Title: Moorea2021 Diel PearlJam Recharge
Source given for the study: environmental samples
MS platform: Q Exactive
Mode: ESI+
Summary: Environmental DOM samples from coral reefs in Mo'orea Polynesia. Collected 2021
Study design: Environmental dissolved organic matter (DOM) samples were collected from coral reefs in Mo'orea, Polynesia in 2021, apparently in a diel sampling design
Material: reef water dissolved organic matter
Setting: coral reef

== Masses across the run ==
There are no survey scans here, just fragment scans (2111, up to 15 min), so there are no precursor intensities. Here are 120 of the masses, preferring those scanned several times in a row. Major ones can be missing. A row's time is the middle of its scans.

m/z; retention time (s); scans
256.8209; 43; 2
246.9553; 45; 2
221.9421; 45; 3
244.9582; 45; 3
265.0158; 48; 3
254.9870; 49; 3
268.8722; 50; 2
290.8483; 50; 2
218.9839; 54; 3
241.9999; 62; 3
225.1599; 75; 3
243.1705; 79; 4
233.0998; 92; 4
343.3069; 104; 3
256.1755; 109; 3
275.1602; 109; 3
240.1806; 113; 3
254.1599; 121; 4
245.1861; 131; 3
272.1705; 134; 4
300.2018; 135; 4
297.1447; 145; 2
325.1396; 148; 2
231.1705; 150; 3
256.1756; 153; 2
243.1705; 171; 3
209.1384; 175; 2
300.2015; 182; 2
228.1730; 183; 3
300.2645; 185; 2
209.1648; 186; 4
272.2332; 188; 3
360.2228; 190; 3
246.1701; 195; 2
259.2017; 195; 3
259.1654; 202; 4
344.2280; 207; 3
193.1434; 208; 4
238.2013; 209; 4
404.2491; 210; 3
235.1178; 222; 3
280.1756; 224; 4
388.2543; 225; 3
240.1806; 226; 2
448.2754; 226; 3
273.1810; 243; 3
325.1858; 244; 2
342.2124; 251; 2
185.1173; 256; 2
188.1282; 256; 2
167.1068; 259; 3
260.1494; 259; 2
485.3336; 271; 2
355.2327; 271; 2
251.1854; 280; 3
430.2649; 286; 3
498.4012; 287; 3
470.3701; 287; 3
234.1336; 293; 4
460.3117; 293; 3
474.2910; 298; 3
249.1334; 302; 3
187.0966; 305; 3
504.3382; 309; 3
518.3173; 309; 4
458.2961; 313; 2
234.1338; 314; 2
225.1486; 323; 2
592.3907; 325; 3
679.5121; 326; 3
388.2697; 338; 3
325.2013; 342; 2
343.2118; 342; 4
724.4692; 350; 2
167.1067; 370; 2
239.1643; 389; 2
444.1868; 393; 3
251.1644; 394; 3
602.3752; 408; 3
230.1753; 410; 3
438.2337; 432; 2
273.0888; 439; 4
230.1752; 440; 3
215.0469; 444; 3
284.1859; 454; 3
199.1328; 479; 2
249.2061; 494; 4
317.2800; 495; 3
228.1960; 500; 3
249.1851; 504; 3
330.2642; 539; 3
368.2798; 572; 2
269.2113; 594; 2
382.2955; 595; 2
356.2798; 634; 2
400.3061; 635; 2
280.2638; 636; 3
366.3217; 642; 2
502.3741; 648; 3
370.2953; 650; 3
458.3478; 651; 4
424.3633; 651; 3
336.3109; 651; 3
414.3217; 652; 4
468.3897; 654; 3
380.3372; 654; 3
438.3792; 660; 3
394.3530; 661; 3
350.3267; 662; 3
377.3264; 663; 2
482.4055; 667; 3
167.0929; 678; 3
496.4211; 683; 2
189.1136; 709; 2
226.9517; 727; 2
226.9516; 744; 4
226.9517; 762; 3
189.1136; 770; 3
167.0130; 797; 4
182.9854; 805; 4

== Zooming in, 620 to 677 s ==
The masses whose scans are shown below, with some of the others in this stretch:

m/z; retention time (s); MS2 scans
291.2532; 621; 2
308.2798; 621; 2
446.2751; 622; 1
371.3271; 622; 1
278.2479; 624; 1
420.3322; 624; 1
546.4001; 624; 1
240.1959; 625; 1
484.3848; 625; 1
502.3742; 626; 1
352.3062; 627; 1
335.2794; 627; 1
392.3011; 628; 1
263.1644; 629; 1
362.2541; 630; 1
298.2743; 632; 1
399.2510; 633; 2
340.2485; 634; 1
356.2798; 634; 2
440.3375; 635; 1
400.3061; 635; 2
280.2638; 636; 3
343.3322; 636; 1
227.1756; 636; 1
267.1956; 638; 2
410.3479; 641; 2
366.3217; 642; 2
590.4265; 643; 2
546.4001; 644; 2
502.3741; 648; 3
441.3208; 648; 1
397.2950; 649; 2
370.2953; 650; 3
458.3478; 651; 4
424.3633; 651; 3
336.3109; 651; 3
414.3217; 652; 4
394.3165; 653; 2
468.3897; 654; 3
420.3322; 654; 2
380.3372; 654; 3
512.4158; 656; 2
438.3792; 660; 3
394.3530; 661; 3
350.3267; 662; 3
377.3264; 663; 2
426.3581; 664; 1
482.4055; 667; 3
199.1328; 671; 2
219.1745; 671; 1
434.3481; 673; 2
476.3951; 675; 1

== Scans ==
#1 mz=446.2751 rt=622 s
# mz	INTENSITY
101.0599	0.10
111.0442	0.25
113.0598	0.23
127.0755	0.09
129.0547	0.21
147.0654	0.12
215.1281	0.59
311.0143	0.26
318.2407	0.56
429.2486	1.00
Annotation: Ion formula C22H40NO8+; adduct and structure open.
Assigned peaks:
- 101.0599: C5H9O2+
- 111.0442: C6H7O2+
- 113.0598: C6H9O2+
- 127.0755: C7H11O2+
- 129.0547: C6H9O3+
- 147.0654: C6H11O4+
- 215.1281: C11H19O4+
- 429.2486: C22H37O8+ (NH3 lost)

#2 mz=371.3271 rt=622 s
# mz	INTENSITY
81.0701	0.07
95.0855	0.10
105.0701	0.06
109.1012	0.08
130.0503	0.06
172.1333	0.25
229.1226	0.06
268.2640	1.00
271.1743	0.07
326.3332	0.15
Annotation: Ion formula C21H43N2O3+; adduct and structure open.
Assigned peaks:
- 81.0701: C6H9+
- 95.0855: C7H11+
- 105.0701: C8H9+
- 109.1012: C8H13+
- 130.0503: C5H8NO3+
- 172.1333: C9H18NO2+
- 268.2640: C17H34NO+

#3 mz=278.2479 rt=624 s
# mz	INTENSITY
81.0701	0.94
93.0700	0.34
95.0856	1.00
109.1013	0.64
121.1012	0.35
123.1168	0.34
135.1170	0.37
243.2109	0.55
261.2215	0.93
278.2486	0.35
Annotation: Ion formula C18H32NO+; adduct and structure open.
Assigned peaks:
- 81.0701: C6H9+
- 93.0700: C7H9+
- 95.0856: C7H11+
- 109.1013: C8H13+
- 121.1012: C9H13+
- 123.1168: C9H15+
- 135.1170: C10H15+
- 243.2109: C18H27+ (H2O + NH3 lost)
- 261.2215: C18H29O+ (NH3 lost)
- 278.2486: C18H32NO+ (precursor)

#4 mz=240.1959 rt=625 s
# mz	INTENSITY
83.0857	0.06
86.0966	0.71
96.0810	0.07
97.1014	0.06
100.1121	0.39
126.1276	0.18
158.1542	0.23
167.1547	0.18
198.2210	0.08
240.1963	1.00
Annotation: Ion formula C14H26NO2+; adduct and structure open.
Assigned peaks:
- 83.0857: C6H11+
- 86.0966: C5H12N+
- 96.0810: C6H10N+
- 97.1014: C7H13+
- 100.1121: C6H14N+
- 126.1276: C8H16N+
- 158.1542: C9H20NO+ (C5H6O lost)
- 240.1963: C14H26NO2+ (precursor)

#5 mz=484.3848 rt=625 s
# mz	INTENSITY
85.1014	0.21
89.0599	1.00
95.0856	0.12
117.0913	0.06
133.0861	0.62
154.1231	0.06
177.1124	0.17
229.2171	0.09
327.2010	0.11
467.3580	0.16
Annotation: C24H54NO8+; most likely C24H50O8 as [M+NH4]+. No structure assigned.
Ranked candidates for C24H50O8 [M+NH4]+:
- CCCCCCCCCCOCCOCCOCCOCCOCCOCCOCCO (50%)
- not listed (50%)
Assigned peaks:
- 85.1014: C6H13+
- 89.0599: C4H9O2+
- 95.0856: C7H11+
- 117.0913: C6H13O2+
- 133.0861: C6H13O3+
- 154.1231: C9H16NO+
- 177.1124: C8H17O4+
- 229.2171: C14H29O2+
- 327.2010: C14H31O8+
- 467.3580: C24H51O8+ (NH3 lost)

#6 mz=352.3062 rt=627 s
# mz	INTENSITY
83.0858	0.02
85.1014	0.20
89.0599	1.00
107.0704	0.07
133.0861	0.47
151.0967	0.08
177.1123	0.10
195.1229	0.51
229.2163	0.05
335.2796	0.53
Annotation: C18H42NO5+; most likely C18H38O5 as [M+NH4]+. No structure assigned. Likely class: Organooxygen compounds.
Ranked candidates for C18H38O5 [M+NH4]+:
- 2-[2-[2-(2-decoxyethoxy)ethoxy]ethoxy]ethanol, CCCCCCCCCCOCCOCCOCCOCCO (37%)
- 2-[2-[2-[2-(8-methylnonoxy)ethoxy]ethoxy]ethoxy]ethanol, CC(C)CCCCCCCOCCOCCOCCOCCO (5%)
- not listed (58%)
Assigned peaks:
- 85.1014: C6H13+
- 107.0704: C4H11O3+
- 151.0967: C6H15O4+
- 195.1229: C8H19O5+
- 335.2796: C18H39O5+ (NH3 lost)

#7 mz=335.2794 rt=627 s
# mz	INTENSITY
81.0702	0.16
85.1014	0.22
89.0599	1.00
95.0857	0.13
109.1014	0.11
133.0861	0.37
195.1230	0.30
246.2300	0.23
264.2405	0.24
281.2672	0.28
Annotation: Elutes with scan 6, and together they fit one molecule, C18H38O5, as [M+NH4]+ there and [M+H]+ here. That would make the ion C18H39O5+.
Assigned peaks:
- 81.0702: C6H9+
- 85.1014: C6H13+
- 95.0857: C7H11+
- 109.1014: C8H13+
- 195.1230: C8H19O5+

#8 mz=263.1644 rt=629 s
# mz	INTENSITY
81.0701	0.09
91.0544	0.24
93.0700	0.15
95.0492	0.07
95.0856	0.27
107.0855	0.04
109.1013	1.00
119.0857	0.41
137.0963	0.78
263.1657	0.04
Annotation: Ion formula C16H23O3+; adduct and structure open.
Assigned peaks:
- 81.0701: C6H9+
- 91.0544: C7H7+
- 93.0700: C7H9+
- 95.0492: C6H7O+
- 95.0856: C7H11+
- 109.1013: C8H13+
- 119.0857: C9H11+
- 137.0963: C9H13O+
- 263.1657: C16H23O3+ (precursor)

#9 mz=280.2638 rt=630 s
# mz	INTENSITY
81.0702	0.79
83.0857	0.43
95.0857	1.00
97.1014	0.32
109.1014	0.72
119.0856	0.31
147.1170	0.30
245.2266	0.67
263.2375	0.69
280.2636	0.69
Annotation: Ion formula C18H34NO+; adduct and structure open.
Assigned peaks:
- 81.0702: C6H9+
- 83.0857: C6H11+
- 95.0857: C7H11+
- 97.1014: C7H13+
- 109.1014: C8H13+
- 119.0856: C9H11+
- 147.1170: C11H15+
- 245.2266: C18H29+ (H2O + NH3 lost)
- 263.2375: C18H31O+ (NH3 lost)
- 280.2636: C18H34NO+ (precursor)

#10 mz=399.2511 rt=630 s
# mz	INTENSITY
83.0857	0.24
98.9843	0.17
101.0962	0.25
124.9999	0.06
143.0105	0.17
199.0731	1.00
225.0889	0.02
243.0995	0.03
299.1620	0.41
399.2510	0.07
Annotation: Tri(butoxyethyl)phosphate, C18H39O7P, [M+H]+, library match (level 2). SMILES CCCCOCCOP(=O)(OCCOCCCC)OCCOCCCC No standard was run, so an isomer is possible.
Assigned peaks:
- 83.0857: C6H11+
- 98.9843: H4O4P+
- 101.0962: C6H13O+
- 124.9999: C2H6O4P+
- 143.0105: C2H8O5P+
- 199.0731: C6H16O5P+
- 225.0889: C8H18O5P+
- 243.0995: C8H20O6P+
- 299.1620: C12H28O6P+
- 399.2510: C18H40O7P+ (precursor)

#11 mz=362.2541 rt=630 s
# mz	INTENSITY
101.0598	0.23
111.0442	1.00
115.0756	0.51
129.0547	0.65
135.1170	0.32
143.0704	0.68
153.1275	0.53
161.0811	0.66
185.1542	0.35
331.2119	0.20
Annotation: C18H36NO6+; most likely C18H32O6 as [M+NH4]+. No structure assigned.
Assigned peaks:
- 101.0598: C5H9O2+
- 111.0442: C6H7O2+
- 115.0756: C6H11O2+
- 129.0547: C6H9O3+
- 135.1170: C10H15+
- 143.0704: C7H11O3+
- 153.1275: C10H17O+
- 161.0811: C7H13O4+
- 185.1542: C11H21O2+
- 331.2119: C17H31O6+ (CH5N lost)

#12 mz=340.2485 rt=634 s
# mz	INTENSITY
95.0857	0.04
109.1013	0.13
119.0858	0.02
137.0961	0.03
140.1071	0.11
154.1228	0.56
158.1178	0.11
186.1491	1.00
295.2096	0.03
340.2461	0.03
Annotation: Ion formula C19H34NO4+; adduct and structure open.
Assigned peaks:
- 95.0857: C7H11+
- 109.1013: C8H13+
- 140.1071: C8H14NO+
- 154.1228: C9H16NO+
- 158.1178: C8H16NO2+
- 186.1491: C10H20NO2+
- 340.2461: C19H34NO4+ (precursor)

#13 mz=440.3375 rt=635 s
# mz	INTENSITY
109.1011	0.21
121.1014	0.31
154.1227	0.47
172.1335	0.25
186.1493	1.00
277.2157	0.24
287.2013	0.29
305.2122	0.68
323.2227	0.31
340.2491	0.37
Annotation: Ion formula probably C25H46NO5+.
Assigned peaks:
- 109.1011: C8H13+
- 121.1014: C9H13+
- 154.1227: C9H16NO+
- 172.1335: C9H18NO2+
- 186.1493: C10H20NO2+
- 277.2157: C18H29O2+
- 323.2227: C19H31O4+
- 340.2491: C19H34NO4+

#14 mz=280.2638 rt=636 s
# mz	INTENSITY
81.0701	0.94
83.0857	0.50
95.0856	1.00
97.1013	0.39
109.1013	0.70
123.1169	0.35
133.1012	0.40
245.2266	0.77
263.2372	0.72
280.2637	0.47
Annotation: Ion formula C18H34NO+; adduct and structure open. Likely class: Fatty Acyls.
Assigned peaks:
- 81.0701: C6H9+
- 83.0857: C6H11+
- 95.0856: C7H11+
- 97.1013: C7H13+
- 109.1013: C8H13+
- 123.1169: C9H15+
- 133.1012: C10H13+
- 245.2266: C18H29+ (H2O + NH3 lost)
- 263.2372: C18H31O+ (NH3 lost)
- 280.2637: C18H34NO+ (precursor)

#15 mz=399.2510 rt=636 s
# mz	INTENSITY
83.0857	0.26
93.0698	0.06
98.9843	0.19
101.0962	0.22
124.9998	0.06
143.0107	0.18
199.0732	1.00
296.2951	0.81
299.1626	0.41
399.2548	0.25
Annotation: Best structure, with high confidence: Tri(butoxyethyl)phosphate, CCCCOCCOP(=O)(OCCOCCCC)OCCOCCCC (C18H39O7P, [M+H]+).
Ranked candidates for C18H39O7P [M+H]+:
- Tri(butoxyethyl)phosphate, CCCCOCCOP(=O)(OCCOCCCC)OCCOCCCC (91%)
- not listed (9%)
Assigned peaks:
- 83.0857: C6H11+
- 93.0698: C7H9+
- 98.9843: H4O4P+
- 101.0962: C6H13O+
- 124.9998: C2H6O4P+
- 143.0107: C2H8O5P+
- 199.0732: C6H16O5P+
- 299.1626: C12H28O6P+
- 399.2548: C18H40O7P+ (precursor)

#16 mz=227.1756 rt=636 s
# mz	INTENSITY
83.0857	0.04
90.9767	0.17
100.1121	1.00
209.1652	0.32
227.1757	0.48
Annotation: Ion formula C12H23N2O2+; adduct and structure open.
Assigned peaks:
- 83.0857: C6H11+
- 100.1121: C6H14N+
- 209.1652: C12H21N2O+ (H2O lost)
- 227.1757: C12H23N2O2+ (precursor)

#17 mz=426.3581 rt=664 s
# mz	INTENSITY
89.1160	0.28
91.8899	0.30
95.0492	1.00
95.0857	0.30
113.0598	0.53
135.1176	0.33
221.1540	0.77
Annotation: Ion formula probably C25H48NO4+.
Assigned peaks:
- 95.0492: C6H7O+
- 95.0857: C7H11+
- 113.0598: C6H9O2+
- 135.1176: C10H15+
- 221.1540: C14H21O2+

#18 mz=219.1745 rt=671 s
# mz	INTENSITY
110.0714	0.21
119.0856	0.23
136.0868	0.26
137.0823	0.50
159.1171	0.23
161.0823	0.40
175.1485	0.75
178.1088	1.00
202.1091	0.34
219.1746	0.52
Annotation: Ion formula C15H23O+; adduct and structure open.

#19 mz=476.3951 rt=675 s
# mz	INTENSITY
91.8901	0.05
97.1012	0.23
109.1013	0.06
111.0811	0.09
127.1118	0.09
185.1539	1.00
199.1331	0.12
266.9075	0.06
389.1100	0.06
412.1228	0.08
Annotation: Ion formula probably C26H54NO6+.
Assigned peaks:
- 97.1012: C7H13+
- 109.1013: C8H13+
- 111.0811: C7H11O+
- 127.1118: C8H15O+
- 185.1539: C11H21O2+
- 199.1331: C11H19O3+

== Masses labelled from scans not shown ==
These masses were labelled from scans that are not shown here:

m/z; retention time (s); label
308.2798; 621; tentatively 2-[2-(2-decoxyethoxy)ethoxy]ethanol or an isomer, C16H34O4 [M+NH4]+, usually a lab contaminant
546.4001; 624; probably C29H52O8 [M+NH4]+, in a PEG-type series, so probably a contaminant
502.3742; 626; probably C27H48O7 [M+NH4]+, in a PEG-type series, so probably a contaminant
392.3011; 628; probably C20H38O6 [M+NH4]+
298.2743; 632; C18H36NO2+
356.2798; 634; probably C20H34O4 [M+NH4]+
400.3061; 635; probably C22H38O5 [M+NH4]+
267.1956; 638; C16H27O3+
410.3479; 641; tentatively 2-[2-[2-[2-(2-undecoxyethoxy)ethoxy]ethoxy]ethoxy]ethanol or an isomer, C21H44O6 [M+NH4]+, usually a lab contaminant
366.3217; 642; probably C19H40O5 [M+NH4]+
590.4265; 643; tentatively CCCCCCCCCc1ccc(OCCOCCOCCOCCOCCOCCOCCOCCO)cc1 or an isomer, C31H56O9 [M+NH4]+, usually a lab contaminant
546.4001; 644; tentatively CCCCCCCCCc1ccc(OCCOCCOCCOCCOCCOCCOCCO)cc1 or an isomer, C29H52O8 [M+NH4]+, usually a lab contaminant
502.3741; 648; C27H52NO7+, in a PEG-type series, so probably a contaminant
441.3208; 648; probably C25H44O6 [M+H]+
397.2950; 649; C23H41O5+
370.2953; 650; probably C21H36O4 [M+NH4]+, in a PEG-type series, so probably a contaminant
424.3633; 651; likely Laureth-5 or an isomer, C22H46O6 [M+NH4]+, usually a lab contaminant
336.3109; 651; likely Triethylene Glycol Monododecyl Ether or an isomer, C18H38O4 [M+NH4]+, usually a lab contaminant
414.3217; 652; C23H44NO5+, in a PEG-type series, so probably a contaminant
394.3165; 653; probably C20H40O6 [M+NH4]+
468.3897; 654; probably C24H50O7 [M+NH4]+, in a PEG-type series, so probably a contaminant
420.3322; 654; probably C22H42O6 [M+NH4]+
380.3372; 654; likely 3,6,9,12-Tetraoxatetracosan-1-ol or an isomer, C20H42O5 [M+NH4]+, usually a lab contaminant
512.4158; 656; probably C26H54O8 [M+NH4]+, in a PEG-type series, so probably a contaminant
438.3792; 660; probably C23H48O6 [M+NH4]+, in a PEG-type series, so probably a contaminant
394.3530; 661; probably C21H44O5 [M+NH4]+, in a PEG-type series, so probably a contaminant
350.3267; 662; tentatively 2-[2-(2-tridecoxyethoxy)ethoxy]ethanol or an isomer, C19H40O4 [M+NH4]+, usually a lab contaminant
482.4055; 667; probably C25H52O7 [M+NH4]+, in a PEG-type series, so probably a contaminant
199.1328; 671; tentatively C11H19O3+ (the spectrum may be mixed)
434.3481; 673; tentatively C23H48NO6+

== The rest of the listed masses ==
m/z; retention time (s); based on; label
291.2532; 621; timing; probably [M+H]+ of the molecule that gives 308.2798 (tentatively 2-[2-(2-decoxyethoxy)ethoxy]ethanol or an isomer), usually a lab contaminant
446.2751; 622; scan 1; C22H40NO8+
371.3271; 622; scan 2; C21H43N2O3+
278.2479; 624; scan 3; C18H32NO+
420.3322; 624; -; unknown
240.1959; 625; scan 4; C14H26NO2+
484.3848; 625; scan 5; probably C24H50O8 [M+NH4]+, in a PEG-type series, so probably a contaminant
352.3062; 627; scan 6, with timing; probably [M+NH4]+ of the molecule that gives 335.2794 (C18H38O5)
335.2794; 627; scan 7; probably C18H38O5 [M+H]+
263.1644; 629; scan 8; C16H23O3+
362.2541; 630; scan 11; probably C18H32O6 [M+NH4]+
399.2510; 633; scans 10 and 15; putatively Tri(butoxyethyl)phosphate, C18H39O7P [M+H]+, usually a lab contaminant
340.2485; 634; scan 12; C19H34NO4+
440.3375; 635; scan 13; tentatively C25H46NO5+
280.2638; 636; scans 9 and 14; C18H34NO+
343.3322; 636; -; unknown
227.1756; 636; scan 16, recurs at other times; C12H23N2O2+ (perhaps background, or a peak's tail)
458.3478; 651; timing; probably [M+NH4]+ of the molecule that gives 441.3208 (C25H44O6)
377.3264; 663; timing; probably [M+H]+ of the molecule that gives 394.3530 (C21H44O5), in a PEG-type series, so probably a contaminant
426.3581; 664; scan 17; tentatively C25H48NO4+
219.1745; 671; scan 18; probably C15H23O+
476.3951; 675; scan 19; tentatively C26H54NO6+

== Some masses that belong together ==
- At 621 s, 2 masses probably come from one molecule, tentatively 2-[2-(2-decoxyethoxy)ethoxy]ethanol or an isomer (C16H34O4), usually a lab contaminant: 308.2798 [M+NH4]+ and 291.2532 [M+H]+.
- At 627 s, 2 masses probably come from one molecule, C18H38O5: 335.2794 [M+H]+ and 352.3062 [M+NH4]+.
- At 648 s, 2 masses probably come from one molecule, C25H44O6: 441.3208 [M+H]+ and 458.3478 [M+NH4]+.
- At 661 s, 2 masses probably come from one molecule, C21H44O5, in a PEG-type series, so probably a contaminant: 394.3530 [M+NH4]+ and 377.3264 [M+H]+.